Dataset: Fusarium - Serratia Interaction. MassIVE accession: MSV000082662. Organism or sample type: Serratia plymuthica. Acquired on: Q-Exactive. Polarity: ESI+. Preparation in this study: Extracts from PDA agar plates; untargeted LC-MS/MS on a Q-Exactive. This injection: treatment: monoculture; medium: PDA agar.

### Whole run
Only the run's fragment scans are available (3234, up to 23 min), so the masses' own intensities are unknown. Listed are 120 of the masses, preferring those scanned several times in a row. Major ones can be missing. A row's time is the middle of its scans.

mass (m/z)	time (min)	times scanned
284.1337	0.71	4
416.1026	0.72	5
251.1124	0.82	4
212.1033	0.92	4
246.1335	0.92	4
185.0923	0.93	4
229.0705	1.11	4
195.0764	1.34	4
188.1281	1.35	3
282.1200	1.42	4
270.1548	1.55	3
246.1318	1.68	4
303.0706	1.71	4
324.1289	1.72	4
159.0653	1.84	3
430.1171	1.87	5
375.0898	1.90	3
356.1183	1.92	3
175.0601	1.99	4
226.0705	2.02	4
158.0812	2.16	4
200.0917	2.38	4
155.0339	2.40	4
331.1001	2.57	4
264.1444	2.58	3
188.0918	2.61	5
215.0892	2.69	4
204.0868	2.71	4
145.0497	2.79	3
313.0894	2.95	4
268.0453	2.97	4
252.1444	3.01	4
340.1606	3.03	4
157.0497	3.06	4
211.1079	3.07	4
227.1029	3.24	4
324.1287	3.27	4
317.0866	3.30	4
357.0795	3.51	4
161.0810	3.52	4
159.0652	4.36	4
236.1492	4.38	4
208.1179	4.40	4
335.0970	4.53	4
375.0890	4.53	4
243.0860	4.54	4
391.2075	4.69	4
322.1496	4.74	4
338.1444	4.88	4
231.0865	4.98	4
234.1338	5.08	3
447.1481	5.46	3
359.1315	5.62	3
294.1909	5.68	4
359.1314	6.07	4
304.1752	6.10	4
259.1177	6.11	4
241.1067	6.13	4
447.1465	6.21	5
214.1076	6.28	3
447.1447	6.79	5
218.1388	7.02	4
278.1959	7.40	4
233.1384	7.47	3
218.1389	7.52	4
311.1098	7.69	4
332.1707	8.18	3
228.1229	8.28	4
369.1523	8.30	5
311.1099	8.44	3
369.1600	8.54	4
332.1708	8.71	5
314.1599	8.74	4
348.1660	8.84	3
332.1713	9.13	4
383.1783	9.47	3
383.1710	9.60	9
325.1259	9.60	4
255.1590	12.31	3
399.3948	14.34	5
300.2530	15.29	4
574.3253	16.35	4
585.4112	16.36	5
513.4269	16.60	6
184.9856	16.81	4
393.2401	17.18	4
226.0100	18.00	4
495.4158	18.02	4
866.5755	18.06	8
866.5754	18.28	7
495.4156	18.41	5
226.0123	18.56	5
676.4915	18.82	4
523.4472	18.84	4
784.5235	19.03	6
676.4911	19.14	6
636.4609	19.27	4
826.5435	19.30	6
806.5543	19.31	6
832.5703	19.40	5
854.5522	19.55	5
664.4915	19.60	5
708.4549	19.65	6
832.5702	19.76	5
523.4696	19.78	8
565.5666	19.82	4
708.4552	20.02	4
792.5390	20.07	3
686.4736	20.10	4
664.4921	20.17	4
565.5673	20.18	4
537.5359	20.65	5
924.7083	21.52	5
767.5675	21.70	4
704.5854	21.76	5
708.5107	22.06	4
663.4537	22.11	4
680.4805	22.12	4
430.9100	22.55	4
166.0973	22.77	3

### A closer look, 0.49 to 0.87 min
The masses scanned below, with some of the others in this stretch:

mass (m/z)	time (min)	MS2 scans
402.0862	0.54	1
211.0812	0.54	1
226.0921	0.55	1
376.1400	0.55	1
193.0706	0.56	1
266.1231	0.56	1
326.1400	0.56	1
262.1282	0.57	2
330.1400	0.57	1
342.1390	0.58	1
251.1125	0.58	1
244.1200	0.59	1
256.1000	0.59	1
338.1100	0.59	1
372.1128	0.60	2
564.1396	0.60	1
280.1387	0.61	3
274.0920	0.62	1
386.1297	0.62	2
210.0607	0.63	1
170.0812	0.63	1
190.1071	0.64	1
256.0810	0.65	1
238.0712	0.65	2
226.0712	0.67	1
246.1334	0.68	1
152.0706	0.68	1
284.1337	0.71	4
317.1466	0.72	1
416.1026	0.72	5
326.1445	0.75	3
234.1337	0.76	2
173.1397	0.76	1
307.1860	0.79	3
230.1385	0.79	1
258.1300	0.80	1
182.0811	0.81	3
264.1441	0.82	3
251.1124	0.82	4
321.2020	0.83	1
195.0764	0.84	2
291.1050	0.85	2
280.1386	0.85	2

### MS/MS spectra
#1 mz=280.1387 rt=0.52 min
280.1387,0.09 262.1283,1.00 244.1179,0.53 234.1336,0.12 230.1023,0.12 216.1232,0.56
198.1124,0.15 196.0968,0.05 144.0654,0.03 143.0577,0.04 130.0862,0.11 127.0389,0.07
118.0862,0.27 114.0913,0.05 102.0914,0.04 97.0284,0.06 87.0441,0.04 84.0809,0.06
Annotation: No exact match. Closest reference: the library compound, CC(C)CC(NC(C=O)C(O)C(O)C(O)CO)C(=O)O ([M+H]+ 294.1547), shifted by -14.0157 (-CH2). (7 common, 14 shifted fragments) So [M+H]+ of C11H21NO7. The scaffold is a hypothesis.
Peak assignments: 280.1387: C11H22NO7+ (precursor); 262.1283: C11H20NO6+ (loss of H2O); 244.1179: C11H18NO5+ (loss of 2 H2O); 234.1336: C10H20NO5+ (loss of CH2O2); 216.1232: C10H18NO4+ (loss of CH2O2 + H2O); 198.1124: C10H16NO3+; 196.0968: C10H14NO3+; 144.0654: C6H10NO3+ (loss of C5H12O4); 127.0389: C6H7O3+; 118.0862: C5H12NO2+ (loss of C6H10O5); 114.0913: C6H12NO+ (loss of C5H10O6); 97.0284: C5H5O2+

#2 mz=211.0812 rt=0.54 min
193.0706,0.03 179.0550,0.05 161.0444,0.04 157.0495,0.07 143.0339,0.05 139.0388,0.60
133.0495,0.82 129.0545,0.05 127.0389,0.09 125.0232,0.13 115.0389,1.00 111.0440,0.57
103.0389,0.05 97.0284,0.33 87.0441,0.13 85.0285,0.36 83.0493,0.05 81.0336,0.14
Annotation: Ion C7H15O7+, likely [M+H]+ of C7H14O7; structure open. Confidence 0.99.
Peak assignments: 179.0550: C6H11O6+ (loss of CH4O); 161.0444: C6H9O5+; 157.0495: C7H9O4+ (loss of 3 H2O); 143.0339: C6H7O4+; 139.0388: C7H7O3+; 133.0495: C5H9O4+ (loss of C2H6O3); 129.0545: C6H9O3+; 127.0389: C6H7O3+; 125.0232: C6H5O3+; 115.0389: C5H7O3+; 111.0440: C6H7O2+; 103.0389: C4H7O3+ (loss of C3H8O4); 97.0284: C5H5O2+; 87.0441: C4H7O2+ (loss of C3H8O5); 85.0285: C4H5O2+; 83.0493: C5H7O+; 81.0336: C5H5O+
Structure candidates for C7H14O7 [M+H]+, most likely first: methyl 2,3,4,5,6-pentahydroxyhexanoate, COC(=O)C(O)C(O)C(O)C(O)CO: 0.21; not listed: 0.79

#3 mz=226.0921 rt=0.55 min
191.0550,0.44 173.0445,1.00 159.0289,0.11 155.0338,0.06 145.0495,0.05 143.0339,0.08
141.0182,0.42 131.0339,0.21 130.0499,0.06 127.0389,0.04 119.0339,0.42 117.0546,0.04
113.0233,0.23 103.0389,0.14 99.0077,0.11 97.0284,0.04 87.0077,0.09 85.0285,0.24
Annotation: Ion C7H16NO7+, likely [M+NH4]+ of C7H12O7; structure open. Confidence 1.00.
Peak assignments: 191.0550: C7H11O6+ (loss of H2O + NH3); 173.0445: C7H9O5+ (loss of 2 H2O + NH3); 159.0289: C6H7O5+; 155.0338: C7H7O4+; 145.0495: C6H9O4+; 143.0339: C6H7O4+; 141.0182: C6H5O4+; 131.0339: C5H7O4+; 119.0339: C4H7O4+ (loss of C3H9NO3); 117.0546: C5H9O3+ (loss of C2H7NO4); 113.0233: C5H5O3+; 103.0389: C4H7O3+ (loss of C3H9NO4); 99.0077: C4H3O3+; 87.0077: C3H3O3+; 85.0285: C4H5O2+

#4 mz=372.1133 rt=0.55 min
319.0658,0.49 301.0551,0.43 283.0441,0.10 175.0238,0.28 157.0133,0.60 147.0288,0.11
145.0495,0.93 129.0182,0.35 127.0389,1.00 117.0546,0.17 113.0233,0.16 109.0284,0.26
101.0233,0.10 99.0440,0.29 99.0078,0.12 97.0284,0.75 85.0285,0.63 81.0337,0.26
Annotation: Ion C12H22NO12+, likely [M+NH4]+ of C12H18O12; structure open. Confidence 0.98.
Peak assignments: 319.0658: C12H15O10+ (loss of 2 H2O + NH3); 301.0551: C12H13O9+; 283.0441: C12H11O8+; 175.0238: C6H7O6+ (loss of C6H15NO6); 157.0133: C6H5O5+; 147.0288: C5H7O5+; 145.0495: C6H9O4+; 129.0182: C5H5O4+; 127.0389: C6H7O3+; 117.0546: C5H9O3+; 113.0233: C5H5O3+; 109.0284: C6H5O2+; 101.0233: C4H5O3+; 99.0440: C5H7O2+; 99.0078: C4H3O3+; 97.0284: C5H5O2+; 85.0285: C4H5O2+; 81.0337: C5H5O+
Structure candidates for C12H18O12 [M+NH4]+, most likely first: O=CC(O)C(O)C(O)C(O)COC(=O)CC(O)(CC(=O)O)C(=O)O: 0.08; O=C(O)CC(O)(CC(=O)OCC1OC(O)C(O)C(O)C1O)C(=O)O (in silico): 0.03; not listed: 0.89

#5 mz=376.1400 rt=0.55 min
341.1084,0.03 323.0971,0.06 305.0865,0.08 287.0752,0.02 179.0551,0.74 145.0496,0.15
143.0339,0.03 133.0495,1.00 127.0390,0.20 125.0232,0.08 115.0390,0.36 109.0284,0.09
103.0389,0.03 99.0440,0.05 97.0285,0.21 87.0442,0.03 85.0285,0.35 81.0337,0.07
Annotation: Ranked ion formulas (unconfirmed): C19H22NO7+ 0.61. If C19H22NO7+: fragments: 179.0551 C6H11O6+, 145.0496 C6H9O4+, 133.0495 C5H9O4+, 127.0390 C6H7O3+, 125.0232 C6H5O3+, 115.0390 C5H7O3+, 109.0284 C6H5O2+, 99.0440 C5H7O2+, 97.0285 C5H5O2+, 85.0285 C4H5O2+, 81.0337 C5H5O+. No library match.

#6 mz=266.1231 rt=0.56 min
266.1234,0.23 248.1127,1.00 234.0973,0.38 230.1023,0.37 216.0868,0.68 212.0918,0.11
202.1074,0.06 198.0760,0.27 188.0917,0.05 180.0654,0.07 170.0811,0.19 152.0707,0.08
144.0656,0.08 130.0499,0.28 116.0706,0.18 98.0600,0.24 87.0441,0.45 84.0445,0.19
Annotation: Ion C10H20NO7+, likely [M+H]+ of C10H19NO7; structure open. Confidence 1.00.
Peak assignments: 266.1234: C10H20NO7+ (precursor); 248.1127: C10H18NO6+ (loss of H2O); 234.0973: C9H16NO6+ (loss of CH4O); 230.1023: C10H16NO5+ (loss of 2 H2O); 216.0868: C9H14NO5+; 212.0918: C10H14NO4+ (loss of 3 H2O); 202.1074: C9H16NO4+ (loss of CH2O2 + H2O); 198.0760: C9H12NO4+; 188.0917: C8H14NO4+ (loss of C2H6O3); 180.0654: C9H10NO3+; 170.0811: C8H12NO3+; 152.0707: C8H10NO2+; 144.0656: C6H10NO3+ (loss of C4H10O4); 130.0499: C5H8NO3+ (loss of C5H12O4); 116.0706: C5H10NO2+ (loss of C5H10O5); 98.0600: C5H8NO+ (loss of C5H12O6); 87.0441: C4H7O2+ (loss of C6H13NO5); 84.0445: C4H6NO+ (loss of C6H14O6)
Structure candidates for C10H19NO7 [M+H]+, most likely first: O=C(O)CCCC(NCC(O)C(O)CO)C(=O)O: 0.09; 1-[(3-carboxypropyl)amino]-1-deoxy-fructofuranose, O=C(O)CCCNCC1(O)OC(CO)C(O)C1O: 0.03; not listed: 0.88

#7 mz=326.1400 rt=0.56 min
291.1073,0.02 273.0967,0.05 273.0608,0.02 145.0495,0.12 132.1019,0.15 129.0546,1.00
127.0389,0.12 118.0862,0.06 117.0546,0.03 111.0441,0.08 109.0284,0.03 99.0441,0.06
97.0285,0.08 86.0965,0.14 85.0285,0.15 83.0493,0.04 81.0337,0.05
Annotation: Small ions: 118.0862 C5H12NO2+, 97.0285 C5H5O2+, 86.0965 C5H12N+, 85.0285 C4H5O2+. Ranked ion formulas (unconfirmed): C19H20NO4+ 0.28. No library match.

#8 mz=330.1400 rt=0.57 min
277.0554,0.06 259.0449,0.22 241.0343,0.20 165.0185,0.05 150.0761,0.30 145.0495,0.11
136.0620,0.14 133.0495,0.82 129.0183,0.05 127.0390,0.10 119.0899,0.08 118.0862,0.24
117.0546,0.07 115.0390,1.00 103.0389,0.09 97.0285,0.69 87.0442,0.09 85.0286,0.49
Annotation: Neutral losses: C6H12O6 to 150.0761. Small ions: 118.0862 C5H12NO2+, 117.0546 C5H9O3+, 115.0390 C5H7O3+, 103.0389 C4H7O3+, 97.0285 C5H5O2+, 87.0442 C4H7O2+, 85.0286 C4H5O2+. No formula scored well. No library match.

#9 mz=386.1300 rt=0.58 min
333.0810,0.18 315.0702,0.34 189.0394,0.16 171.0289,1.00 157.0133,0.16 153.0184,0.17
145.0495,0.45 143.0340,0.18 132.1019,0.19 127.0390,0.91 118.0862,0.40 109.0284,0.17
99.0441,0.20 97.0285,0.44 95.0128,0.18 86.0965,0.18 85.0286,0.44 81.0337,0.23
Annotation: The ion is C13H24NO12+. Confidence 0.99.
Peak assignments: 333.0810: C13H17O10+ (loss of 2 H2O + NH3); 315.0702: C13H15O9+; 189.0394: C7H9O6+ (loss of C6H15NO6); 171.0289: C7H7O5+; 157.0133: C6H5O5+; 153.0184: C7H5O4+; 145.0495: C6H9O4+; 143.0340: C6H7O4+; 127.0390: C6H7O3+; 109.0284: C6H5O2+; 99.0441: C5H7O2+; 97.0285: C5H5O2+; 95.0128: C5H3O2+; 85.0286: C4H5O2+; 81.0337: C5H5O+

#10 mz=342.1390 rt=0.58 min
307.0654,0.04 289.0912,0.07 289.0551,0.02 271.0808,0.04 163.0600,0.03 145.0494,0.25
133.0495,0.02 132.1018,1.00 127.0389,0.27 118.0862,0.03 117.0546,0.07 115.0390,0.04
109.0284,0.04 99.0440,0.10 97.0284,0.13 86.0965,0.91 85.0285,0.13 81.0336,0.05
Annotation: The ion is C12H24NO10+. Confidence 0.98.
Peak assignments: 289.0912: C12H17O8+ (loss of 2 H2O + NH3); 271.0808: C12H15O7+; 145.0494: C6H9O4+ (loss of C6H15NO6); 127.0389: C6H7O3+; 117.0546: C5H9O3+; 115.0390: C5H7O3+; 109.0284: C6H5O2+; 99.0440: C5H7O2+; 97.0284: C5H5O2+; 85.0285: C4H5O2+; 81.0336: C5H5O+

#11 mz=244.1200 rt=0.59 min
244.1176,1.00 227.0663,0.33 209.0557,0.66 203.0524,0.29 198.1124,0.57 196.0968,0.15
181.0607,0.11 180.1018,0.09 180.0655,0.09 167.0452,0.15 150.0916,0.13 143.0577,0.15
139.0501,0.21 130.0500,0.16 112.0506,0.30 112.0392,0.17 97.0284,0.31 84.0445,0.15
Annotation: Small ions: 150.0916 C9H12NO+, 130.0500 C5H8NO3+, 84.0445 C4H6NO+. Commonly read as 84.0445 (glutamate or glutamine fragment), though other structures fit. No formula scored well. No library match.

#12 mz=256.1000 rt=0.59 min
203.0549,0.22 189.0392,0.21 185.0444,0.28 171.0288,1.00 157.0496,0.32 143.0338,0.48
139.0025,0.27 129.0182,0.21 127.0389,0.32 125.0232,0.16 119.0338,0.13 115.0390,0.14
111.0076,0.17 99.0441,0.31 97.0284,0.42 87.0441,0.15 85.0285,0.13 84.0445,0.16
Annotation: Small ions: 115.0390 C5H7O3+, 111.0076 C5H3O3+, 87.0441 C4H7O2+, 85.0285 C4H5O2+, 84.0445 C4H6NO+. Commonly read as 84.0445 (glutamate or glutamine fragment), though other structures fit. No formula scored well. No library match.

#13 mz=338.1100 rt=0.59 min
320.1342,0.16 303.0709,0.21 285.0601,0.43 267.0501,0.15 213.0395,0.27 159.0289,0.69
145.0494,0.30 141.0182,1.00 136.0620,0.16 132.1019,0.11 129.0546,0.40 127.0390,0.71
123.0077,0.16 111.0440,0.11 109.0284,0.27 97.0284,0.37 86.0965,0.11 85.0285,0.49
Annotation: Ion C12H20NO10+, likely [M+NH4]+ of C12H16O10; structure open. Confidence 0.96.
Peak assignments: 303.0709: C12H15O9+ (loss of H2O + NH3); 285.0601: C12H13O8+ (loss of 2 H2O + NH3); 267.0501: C12H11O7+; 213.0395: C9H9O6+; 159.0289: C6H7O5+ (loss of C6H13NO5); 145.0494: C6H9O4+ (loss of C6H11NO6); 141.0182: C6H5O4+ (loss of C6H15NO6); 129.0546: C6H9O3+; 127.0390: C6H7O3+; 111.0440: C6H7O2+; 109.0284: C6H5O2+; 97.0284: C5H5O2+; 85.0285: C4H5O2+

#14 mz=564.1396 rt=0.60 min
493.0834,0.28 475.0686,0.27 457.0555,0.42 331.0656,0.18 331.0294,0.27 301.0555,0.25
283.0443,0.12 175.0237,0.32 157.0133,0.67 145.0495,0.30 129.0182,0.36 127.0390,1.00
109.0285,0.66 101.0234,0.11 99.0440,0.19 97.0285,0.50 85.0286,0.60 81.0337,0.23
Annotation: Small ions: 127.0390 C6H7O3+, 109.0285 C6H5O2+, 101.0234 C4H5O3+, 97.0285 C5H5O2+, 85.0286 C4H5O2+, 81.0337 C5H5O+. Ranked ion formulas (unconfirmed): C22H32NO12P2+ 0.14. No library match.

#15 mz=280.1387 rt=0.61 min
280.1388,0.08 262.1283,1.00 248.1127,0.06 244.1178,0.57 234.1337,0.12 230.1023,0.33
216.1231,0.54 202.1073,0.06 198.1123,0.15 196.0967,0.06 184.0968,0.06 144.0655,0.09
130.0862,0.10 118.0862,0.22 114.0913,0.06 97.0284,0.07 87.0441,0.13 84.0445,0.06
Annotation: Ion C11H22NO7+, likely [M+H]+ of C11H21NO7; structure open. Confidence 0.99. Class: Carboxylic acids and derivatives.
Peak assignments: 280.1388: C11H22NO7+ (precursor); 262.1283: C11H20NO6+ (loss of H2O); 248.1127: C10H18NO6+ (loss of CH4O); 244.1178: C11H18NO5+ (loss of 2 H2O); 234.1337: C10H20NO5+ (loss of CH2O2); 230.1023: C10H16NO5+; 216.1231: C10H18NO4+ (loss of CH2O2 + H2O); 202.1073: C9H16NO4+ (loss of C2H6O3); 198.1123: C10H16NO3+; 196.0967: C10H14NO3+; 184.0968: C9H14NO3+; 144.0655: C6H10NO3+ (loss of C5H12O4); 130.0862: C6H12NO2+ (loss of C5H10O5); 118.0862: C5H12NO2+ (loss of C6H10O5); 114.0913: C6H12NO+ (loss of C5H10O6); 97.0284: C5H5O2+; 87.0441: C4H7O2+ (loss of C7H15NO5); 84.0445: C4H6NO+ (loss of C7H16O6)
Structure candidates for C11H21NO7 [M+H]+, most likely first: N-(1-Deoxy-1-fructosyl)valine, CC(C)C(NCC1(O)OC(CO)C(O)C1O)C(=O)O: 0.10; N-(1-deoxy-fructopyranos-1-yl)-valine betaine, CC(C)C(NCC1(O)OCC(O)C(O)C1O)C(=O)O: 0.07; CC(C)C(NCC(=O)C(O)C(O)C(O)CO)C(=O)O: 0.05; CC(C)C(NC(C=O)C(O)C(O)C(O)CO)C(=O)O: 0.04; not listed: 0.74

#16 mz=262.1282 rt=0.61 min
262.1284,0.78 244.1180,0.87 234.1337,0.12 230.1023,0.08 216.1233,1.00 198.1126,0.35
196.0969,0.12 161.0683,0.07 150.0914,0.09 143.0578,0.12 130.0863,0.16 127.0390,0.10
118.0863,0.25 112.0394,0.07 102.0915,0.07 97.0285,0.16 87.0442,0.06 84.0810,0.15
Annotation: Appears at about the same time as scan 1, and the two masses fit one molecule, C11H21NO7, as [M+H]+ there and [M+H-H2O]+ here. So this ion is probably C11H20NO6+.
Peak assignments: 262.1284: C11H20NO6+ (precursor); 244.1180: C11H18NO5+ (loss of H2O); 234.1337: C10H20NO5+ (loss of CO); 230.1023: C10H16NO5+ (loss of CH4O); 216.1233: C10H18NO4+ (loss of CH2O2); 198.1126: C10H16NO3+ (loss of CH2O2 + H2O); 196.0969: C10H14NO3+; 150.0914: C9H12NO+; 130.0863: C6H12NO2+ (loss of C5H8O4); 127.0390: C6H7O3+ (loss of C5H13NO3); 118.0863: C5H12NO2+ (loss of C6H8O4); 112.0394: C5H6NO2+ (loss of C6H14O4); 102.0915: C5H12NO+ (loss of C6H8O5); 97.0285: C5H5O2+ (loss of C6H15NO4); 87.0442: C4H7O2+ (loss of C7H13NO4); 84.0810: C5H10N+ (loss of C6H10O6)

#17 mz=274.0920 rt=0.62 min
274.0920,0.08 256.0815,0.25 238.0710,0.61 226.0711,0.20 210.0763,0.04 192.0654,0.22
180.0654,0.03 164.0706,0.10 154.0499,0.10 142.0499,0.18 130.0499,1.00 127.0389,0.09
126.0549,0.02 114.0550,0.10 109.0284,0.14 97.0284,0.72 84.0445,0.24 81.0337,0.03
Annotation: The ion is C11H16NO7+. Confidence 0.99. Class: Carboxylic acids and derivatives.
Peak assignments: 274.0920: C11H16NO7+ (precursor); 256.0815: C11H14NO6+ (loss of H2O); 238.0710: C11H12NO5+ (loss of 2 H2O); 226.0711: C10H12NO5+ (loss of CH4O2); 192.0654: C10H10NO3+; 164.0706: C9H10NO2+ (loss of C2H6O5); 154.0499: C7H8NO3+ (loss of C4H8O4); 142.0499: C6H8NO3+ (loss of C5H8O4); 130.0499: C5H8NO3+ (loss of C6H8O4); 127.0389: C6H7O3+ (loss of C5H9NO4); 114.0550: C5H8NO2+ (loss of C6H8O5); 109.0284: C6H5O2+ (loss of C5H11NO5); 97.0284: C5H5O2+ (loss of C6H11NO5); 84.0445: C4H6NO+ (loss of C7H10O6)

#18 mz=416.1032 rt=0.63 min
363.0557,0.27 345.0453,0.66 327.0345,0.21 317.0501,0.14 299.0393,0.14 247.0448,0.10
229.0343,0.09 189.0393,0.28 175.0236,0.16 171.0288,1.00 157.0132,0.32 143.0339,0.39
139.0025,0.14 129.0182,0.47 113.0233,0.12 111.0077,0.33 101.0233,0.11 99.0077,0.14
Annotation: Level 4: C13H22NO14+.
Peak assignments: 363.0557: C13H15O12+ (loss of 2 H2O + NH3); 345.0453: C13H13O11+; 327.0345: C13H11O10+; 317.0501: C12H13O10+; 299.0393: C12H11O9+; 247.0448: C9H11O8+ (loss of C4H11NO6); 189.0393: C7H9O6+; 175.0236: C6H7O6+; 171.0288: C7H7O5+; 157.0132: C6H5O5+; 143.0339: C6H7O4+; 129.0182: C5H5O4+; 113.0233: C5H5O3+; 111.0077: C5H3O3+; 101.0233: C4H5O3+; 99.0077: C4H3O3+

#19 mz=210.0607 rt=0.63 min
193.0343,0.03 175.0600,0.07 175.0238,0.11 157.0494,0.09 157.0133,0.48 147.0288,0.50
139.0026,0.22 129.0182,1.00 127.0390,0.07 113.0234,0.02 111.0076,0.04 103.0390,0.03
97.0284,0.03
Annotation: [M+NH4]+ of Citric acid (C6H8O7); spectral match. C(O)(CC(=O)O)(CC(=O)O)C(=O)O. Compound class: Organic acids and derivatives / Carboxylic acids and derivatives.
Peak assignments: 193.0343: C6H9O7+ (loss of NH3); 175.0238: C6H7O6+ (loss of H2O + NH3); 157.0133: C6H5O5+ (loss of 2 H2O + NH3); 147.0288: C5H7O5+ (loss of CH5NO2); 129.0182: C5H5O4+; 111.0076: C5H3O3+

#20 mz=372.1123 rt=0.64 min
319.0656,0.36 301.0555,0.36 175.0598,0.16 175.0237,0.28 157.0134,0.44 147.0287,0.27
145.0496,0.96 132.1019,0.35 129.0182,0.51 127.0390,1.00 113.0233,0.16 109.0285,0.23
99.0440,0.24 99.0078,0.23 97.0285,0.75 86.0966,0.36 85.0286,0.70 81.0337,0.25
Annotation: The ion is C12H22NO12+. Confidence 1.00.
Peak assignments: 319.0656: C12H15O10+ (loss of 2 H2O + NH3); 301.0555: C12H13O9+; 175.0598: C7H11O5+ (loss of C5H11NO7); 175.0237: C6H7O6+ (loss of C6H15NO6); 157.0134: C6H5O5+; 147.0287: C5H7O5+; 145.0496: C6H9O4+; 129.0182: C5H5O4+; 127.0390: C6H7O3+; 113.0233: C5H5O3+; 109.0285: C6H5O2+; 99.0440: C5H7O2+; 99.0078: C4H3O3+; 97.0285: C5H5O2+; 85.0286: C4H5O2+; 81.0337: C5H5O+

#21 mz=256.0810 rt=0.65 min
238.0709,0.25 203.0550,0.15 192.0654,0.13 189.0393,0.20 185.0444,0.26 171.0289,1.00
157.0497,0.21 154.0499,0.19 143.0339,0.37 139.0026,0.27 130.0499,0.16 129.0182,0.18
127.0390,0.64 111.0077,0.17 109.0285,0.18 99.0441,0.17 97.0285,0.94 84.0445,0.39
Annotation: The ion is C11H14NO6+. This ion alone may not settle the call. Confidence 0.92.
Peak assignments: 238.0709: C11H12NO5+ (loss of H2O); 203.0550: C8H11O6+ (loss of C3H3N); 192.0654: C10H10NO3+ (loss of CH2O2 + H2O); 189.0393: C7H9O6+ (loss of C4H5N); 185.0444: C8H9O5+ (loss of C3H5NO); 171.0289: C7H7O5+ (loss of C4H7NO); 157.0497: C7H9O4+ (loss of C4H5NO2); 154.0499: C7H8NO3+ (loss of C4H6O3); 143.0339: C6H7O4+ (loss of C5H7NO2); 130.0499: C5H8NO3+ (loss of C6H6O3); 129.0182: C5H5O4+ (loss of C6H9NO2); 127.0390: C6H7O3+ (loss of C5H7NO3); 111.0077: C5H3O3+ (loss of C6H11NO3); 109.0285: C6H5O2+ (loss of C5H9NO4); 99.0441: C5H7O2+ (loss of C6H7NO4); 97.0285: C5H5O2+ (loss of C6H9NO4); 84.0445: C4H6NO+ (loss of C7H8O5)

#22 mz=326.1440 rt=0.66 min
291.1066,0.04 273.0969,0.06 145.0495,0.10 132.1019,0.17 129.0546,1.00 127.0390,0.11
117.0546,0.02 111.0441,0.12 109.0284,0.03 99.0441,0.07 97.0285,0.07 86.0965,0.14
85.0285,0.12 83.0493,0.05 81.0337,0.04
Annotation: Ion C12H24NO9+, likely [M+NH4]+ of C12H20O9; structure open. Confidence 0.97.
Peak assignments: 273.0969: C12H17O7+ (loss of 2 H2O + NH3); 145.0495: C6H9O4+ (loss of C6H15NO5); 129.0546: C6H9O3+ (loss of C6H15NO6); 127.0390: C6H7O3+; 111.0441: C6H7O2+; 99.0441: C5H7O2+; 97.0285: C5H5O2+; 85.0285: C4H5O2+; 83.0493: C5H7O+

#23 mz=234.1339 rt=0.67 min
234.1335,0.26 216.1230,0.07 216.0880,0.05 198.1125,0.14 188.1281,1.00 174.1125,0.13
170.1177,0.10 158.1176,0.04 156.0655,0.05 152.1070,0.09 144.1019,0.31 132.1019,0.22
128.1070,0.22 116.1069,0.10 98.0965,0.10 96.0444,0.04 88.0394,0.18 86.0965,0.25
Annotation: Ion C10H20NO5+, likely [M+H]+ of C10H19NO5; structure open. Confidence 0.95.
Peak assignments: 234.1335: C10H20NO5+ (precursor); 216.1230: C10H18NO4+ (loss of H2O); 198.1125: C10H16NO3+ (loss of 2 H2O); 188.1281: C9H18NO3+ (loss of CH2O2); 174.1125: C8H16NO3+ (loss of C2H4O2); 170.1177: C9H16NO2+ (loss of CH2O2 + H2O); 158.1176: C8H16NO2+ (loss of C2H4O3); 156.0655: C7H10NO3+; 152.1070: C9H14NO+; 144.1019: C7H14NO2+ (loss of C3H6O3); 132.1019: C6H14NO2+ (loss of C4H6O3); 128.1070: C7H14NO+ (loss of C3H6O4); 116.1069: C6H14NO+ (loss of C4H6O4); 98.0965: C6H12N+ (loss of C4H8O5); 96.0444: C5H6NO+; 88.0394: C3H6NO2+ (loss of C7H14O3); 86.0965: C5H12N+ (loss of C5H8O5)
Structure candidates for C10H19NO5 [M+H]+, most likely first: CC(C)CC(NCC(O)CC(=O)O)C(=O)O (in silico): 0.16; CC(C)CC(NCCC(O)C(=O)O)C(=O)O: 0.11; not listed: 0.73

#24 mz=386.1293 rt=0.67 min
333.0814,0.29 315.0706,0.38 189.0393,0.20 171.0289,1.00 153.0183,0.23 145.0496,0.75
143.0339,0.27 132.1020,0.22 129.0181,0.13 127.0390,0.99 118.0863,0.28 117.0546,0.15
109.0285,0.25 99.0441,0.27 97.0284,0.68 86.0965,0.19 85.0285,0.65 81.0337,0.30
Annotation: The ion is C13H24NO12+. Confidence 0.99.
Peak assignments: 333.0814: C13H17O10+ (loss of 2 H2O + NH3); 315.0706: C13H15O9+; 189.0393: C7H9O6+ (loss of C6H15NO6); 171.0289: C7H7O5+; 153.0183: C7H5O4+; 145.0496: C6H9O4+; 143.0339: C6H7O4+; 129.0181: C5H5O4+; 127.0390: C6H7O3+; 117.0546: C5H9O3+; 109.0285: C6H5O2+; 99.0441: C5H7O2+; 97.0284: C5H5O2+; 85.0285: C4H5O2+; 81.0337: C5H5O+

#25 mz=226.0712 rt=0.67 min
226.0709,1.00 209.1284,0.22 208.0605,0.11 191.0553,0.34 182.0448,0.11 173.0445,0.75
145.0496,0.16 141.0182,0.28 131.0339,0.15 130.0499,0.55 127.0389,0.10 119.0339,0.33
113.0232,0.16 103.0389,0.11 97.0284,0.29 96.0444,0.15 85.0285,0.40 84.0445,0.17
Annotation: Best ion formula, uncertain: C10H12NO5+. Confidence 0.66.
Peak assignments: 226.0709: C10H12NO5+ (precursor); 208.0605: C10H10NO4+ (loss of H2O); 182.0448: C8H8NO4+ (loss of C2H4O); 173.0445: C7H9O5+ (loss of C3H3N); 145.0496: C6H9O4+ (loss of C4H3NO); 141.0182: C6H5O4+ (loss of C4H7NO); 131.0339: C5H7O4+ (loss of C5H5NO); 130.0499: C5H8NO3+ (loss of C5H4O2); 127.0389: C6H7O3+ (loss of C4H5NO2); 119.0339: C4H7O4+ (loss of C6H5NO); 113.0232: C5H5O3+ (loss of C5H7NO2); 103.0389: C4H7O3+ (loss of C6H5NO2); 97.0284: C5H5O2+ (loss of C5H7NO3); 96.0444: C5H6NO+ (loss of C5H6O4); 85.0285: C4H5O2+ (loss of C6H7NO3); 84.0445: C4H6NO+ (loss of C6H6O4)

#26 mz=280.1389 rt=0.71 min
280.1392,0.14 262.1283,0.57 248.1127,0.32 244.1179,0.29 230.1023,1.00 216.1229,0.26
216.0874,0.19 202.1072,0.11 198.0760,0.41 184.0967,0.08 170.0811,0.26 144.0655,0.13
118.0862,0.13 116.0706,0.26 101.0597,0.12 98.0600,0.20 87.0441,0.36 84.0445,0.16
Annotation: Ion C11H22NO7+, likely [M+H]+ of C11H21NO7; structure open. Confidence 0.99.
Peak assignments: 280.1392: C11H22NO7+ (precursor); 262.1283: C11H20NO6+ (loss of H2O); 248.1127: C10H18NO6+ (loss of CH4O); 244.1179: C11H18NO5+ (loss of 2 H2O); 230.1023: C10H16NO5+; 216.1229: C10H18NO4+ (loss of CH2O2 + H2O); 216.0874: C9H14NO5+; 202.1072: C9H16NO4+ (loss of C2H6O3); 198.0760: C9H12NO4+; 184.0967: C9H14NO3+; 170.0811: C8H12NO3+; 144.0655: C6H10NO3+ (loss of C5H12O4); 118.0862: C5H12NO2+ (loss of C6H10O5); 116.0706: C5H10NO2+ (loss of C6H12O5); 101.0597: C5H9O2+ (loss of C6H13NO5); 98.0600: C5H8NO+ (loss of C6H14O6); 87.0441: C4H7O2+ (loss of C7H15NO5); 84.0445: C4H6NO+ (loss of C7H16O6)

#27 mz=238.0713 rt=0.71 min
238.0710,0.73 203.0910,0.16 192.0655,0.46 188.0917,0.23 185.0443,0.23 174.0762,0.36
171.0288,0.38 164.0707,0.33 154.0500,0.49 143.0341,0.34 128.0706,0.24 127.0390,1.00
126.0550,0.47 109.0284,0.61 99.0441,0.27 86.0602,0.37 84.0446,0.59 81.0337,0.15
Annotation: The ion is C11H12NO5+. Confidence 0.99.
Peak assignments: 238.0710: C11H12NO5+ (precursor); 192.0655: C10H10NO3+ (loss of CH2O2); 185.0443: C8H9O5+ (loss of C3H3N); 171.0288: C7H7O5+ (loss of C4H5N); 164.0707: C9H10NO2+ (loss of C2H2O3); 154.0500: C7H8NO3+ (loss of C4H4O2); 143.0341: C6H7O4+ (loss of C5H5NO); 127.0390: C6H7O3+ (loss of C5H5NO2); 126.0550: C6H8NO2+ (loss of C5H4O3); 109.0284: C6H5O2+ (loss of C5H7NO3); 99.0441: C5H7O2+ (loss of C6H5NO3); 86.0602: C4H8NO+ (loss of C7H4O4); 84.0446: C4H6NO+ (loss of C7H6O4); 81.0337: C5H5O+ (loss of C6H7NO4)

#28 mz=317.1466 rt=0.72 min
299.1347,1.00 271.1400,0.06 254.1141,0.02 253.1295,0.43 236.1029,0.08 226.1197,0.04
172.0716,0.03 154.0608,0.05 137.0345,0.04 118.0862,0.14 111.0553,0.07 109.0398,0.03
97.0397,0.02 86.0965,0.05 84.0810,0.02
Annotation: Neutral losses: CH2O2 + H2O to 253.1295. Ranked ion formulas (unconfirmed): C12H21N4O6+ 0.61. The first would be C12H20N4O6 as [M+H]+. If C12H21N4O6+: assigned ions: 299.1347 C12H19N4O5+, 271.1400 C11H19N4O4+, 253.1295 C11H17N4O3+, 236.1029 C11H14N3O3+, 154.0608 C6H8N3O2+, 118.0862 C5H12NO2+, 111.0553 C5H7N2O+, 86.0965 C5H12N+. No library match.

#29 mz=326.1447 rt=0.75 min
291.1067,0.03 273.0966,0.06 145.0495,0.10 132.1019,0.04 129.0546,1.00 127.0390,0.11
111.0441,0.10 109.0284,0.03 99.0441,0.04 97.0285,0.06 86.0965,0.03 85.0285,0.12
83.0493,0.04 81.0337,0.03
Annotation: The ion is C12H24NO9+. Confidence 0.99.
Peak assignments: 273.0966: C12H17O7+ (loss of 2 H2O + NH3); 145.0495: C6H9O4+ (loss of C6H15NO5); 129.0546: C6H9O3+ (loss of C6H15NO6); 127.0390: C6H7O3+; 111.0441: C6H7O2+; 99.0441: C5H7O2+; 97.0285: C5H5O2+; 85.0285: C4H5O2+; 83.0493: C5H7O+

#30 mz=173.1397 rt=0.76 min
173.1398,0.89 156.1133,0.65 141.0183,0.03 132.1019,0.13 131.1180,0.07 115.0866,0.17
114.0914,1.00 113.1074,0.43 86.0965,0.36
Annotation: Level 3: C7H16N4O | [M+H]+ | Acetylagmatine or isomer | O=C(C)NCCCCN=C(N)N.
Peak assignments: 173.1398: C7H17N4O+ (precursor); 156.1133: C7H14N3O+ (loss of NH3); 131.1180: C6H15N2O+ (loss of CH2N2); 115.0866: C5H11N2O+ (loss of C2H6N2); 114.0914: C6H12NO+ (loss of CH5N3); 113.1074: C6H13N2+ (loss of CH4N2O)

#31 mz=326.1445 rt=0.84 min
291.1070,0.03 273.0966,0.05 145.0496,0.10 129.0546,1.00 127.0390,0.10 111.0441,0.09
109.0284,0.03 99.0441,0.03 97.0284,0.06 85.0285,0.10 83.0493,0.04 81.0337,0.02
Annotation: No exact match. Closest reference: Palatinose, O=C(CO)C(O)C(O)C(O)COC1OC(CO)C(O)C(O)C1O ([M+NH4]+ 360.1500), shifted by -34.0055 (-H2O2). (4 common, 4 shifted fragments) Likely C12H20O9, observed as [M+NH4]+. The formula is firmer than the structure.
Peak assignments: 291.1070: C12H19O8+ (loss of H2O + NH3); 273.0966: C12H17O7+ (loss of 2 H2O + NH3); 145.0496: C6H9O4+ (loss of C6H15NO5); 129.0546: C6H9O3+ (loss of C6H15NO6); 127.0390: C6H7O3+; 111.0441: C6H7O2+; 97.0284: C5H5O2+; 85.0285: C4H5O2+; 81.0337: C5H5O+

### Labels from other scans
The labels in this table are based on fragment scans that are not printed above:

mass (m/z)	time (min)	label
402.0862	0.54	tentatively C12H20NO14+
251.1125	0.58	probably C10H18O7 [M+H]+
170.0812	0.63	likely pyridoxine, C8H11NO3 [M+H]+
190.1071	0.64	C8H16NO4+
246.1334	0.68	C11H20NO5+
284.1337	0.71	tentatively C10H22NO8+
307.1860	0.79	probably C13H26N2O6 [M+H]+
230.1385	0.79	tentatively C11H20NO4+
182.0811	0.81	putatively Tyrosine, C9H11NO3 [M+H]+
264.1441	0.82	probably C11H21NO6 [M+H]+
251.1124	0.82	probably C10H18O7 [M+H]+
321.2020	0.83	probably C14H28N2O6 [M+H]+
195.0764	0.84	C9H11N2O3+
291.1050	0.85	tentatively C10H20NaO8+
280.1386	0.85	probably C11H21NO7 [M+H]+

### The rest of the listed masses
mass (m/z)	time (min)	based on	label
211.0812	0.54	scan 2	probably C7H14O7 [M+H]+
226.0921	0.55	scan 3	probably C7H12O7 [M+NH4]+
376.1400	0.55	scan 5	unlabelled
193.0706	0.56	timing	probably [M+H-H2O]+ of the molecule that gives 211.0812 (C7H14O7)
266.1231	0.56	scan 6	probably C10H19NO7 [M+H]+
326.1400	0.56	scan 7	unlabelled
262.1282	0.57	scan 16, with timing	probably [M+H-H2O]+ of the molecule that gives 280.1387 (C11H21NO7)
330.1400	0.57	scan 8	unlabelled
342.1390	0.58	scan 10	C12H24NO10+
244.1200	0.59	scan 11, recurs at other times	unlabelled (perhaps background, or a peak's tail)
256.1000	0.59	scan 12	unlabelled
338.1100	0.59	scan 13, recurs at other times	probably C12H16O10 [M+NH4]+ (perhaps background, or a peak's tail)
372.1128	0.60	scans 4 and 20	probably C12H18O12 [M+NH4]+
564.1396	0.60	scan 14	unlabelled
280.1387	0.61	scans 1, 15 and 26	probably C11H21NO7 [M+H]+
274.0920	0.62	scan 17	C11H16NO7+
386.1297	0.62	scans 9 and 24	C13H24NO12+
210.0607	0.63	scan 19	putatively Citric acid, C6H8O7 [M+NH4]+
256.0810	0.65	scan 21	probably C11H14NO6+
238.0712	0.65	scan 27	C11H12NO5+
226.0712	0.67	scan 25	tentatively C10H12NO5+
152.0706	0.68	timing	probably [M+H-H2O]+ of the molecule that gives 170.0812 (likely pyridoxine)
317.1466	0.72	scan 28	unlabelled
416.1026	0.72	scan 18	C13H22NO14+
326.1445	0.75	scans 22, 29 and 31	probably C12H20O9 [M+NH4]+
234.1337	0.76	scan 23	probably C10H19NO5 [M+H]+
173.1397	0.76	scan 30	tentatively Acetylagmatine or an isomer, C7H16N4O [M+H]+
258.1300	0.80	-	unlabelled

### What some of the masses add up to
- At 0.54 min, 2 masses probably come from one molecule, C7H14O7: 211.0812 [M+H]+ and 193.0706 [M+H-H2O]+.
- At 0.61 min, 2 masses probably come from one molecule, C11H21NO7: 280.1387 [M+H]+ and 262.1282 [M+H-H2O]+.
- At 0.63 min, 2 masses probably come from one molecule, likely pyridoxine (C8H11NO3): 170.0812 [M+H]+ and 152.0706 [M+H-H2O]+.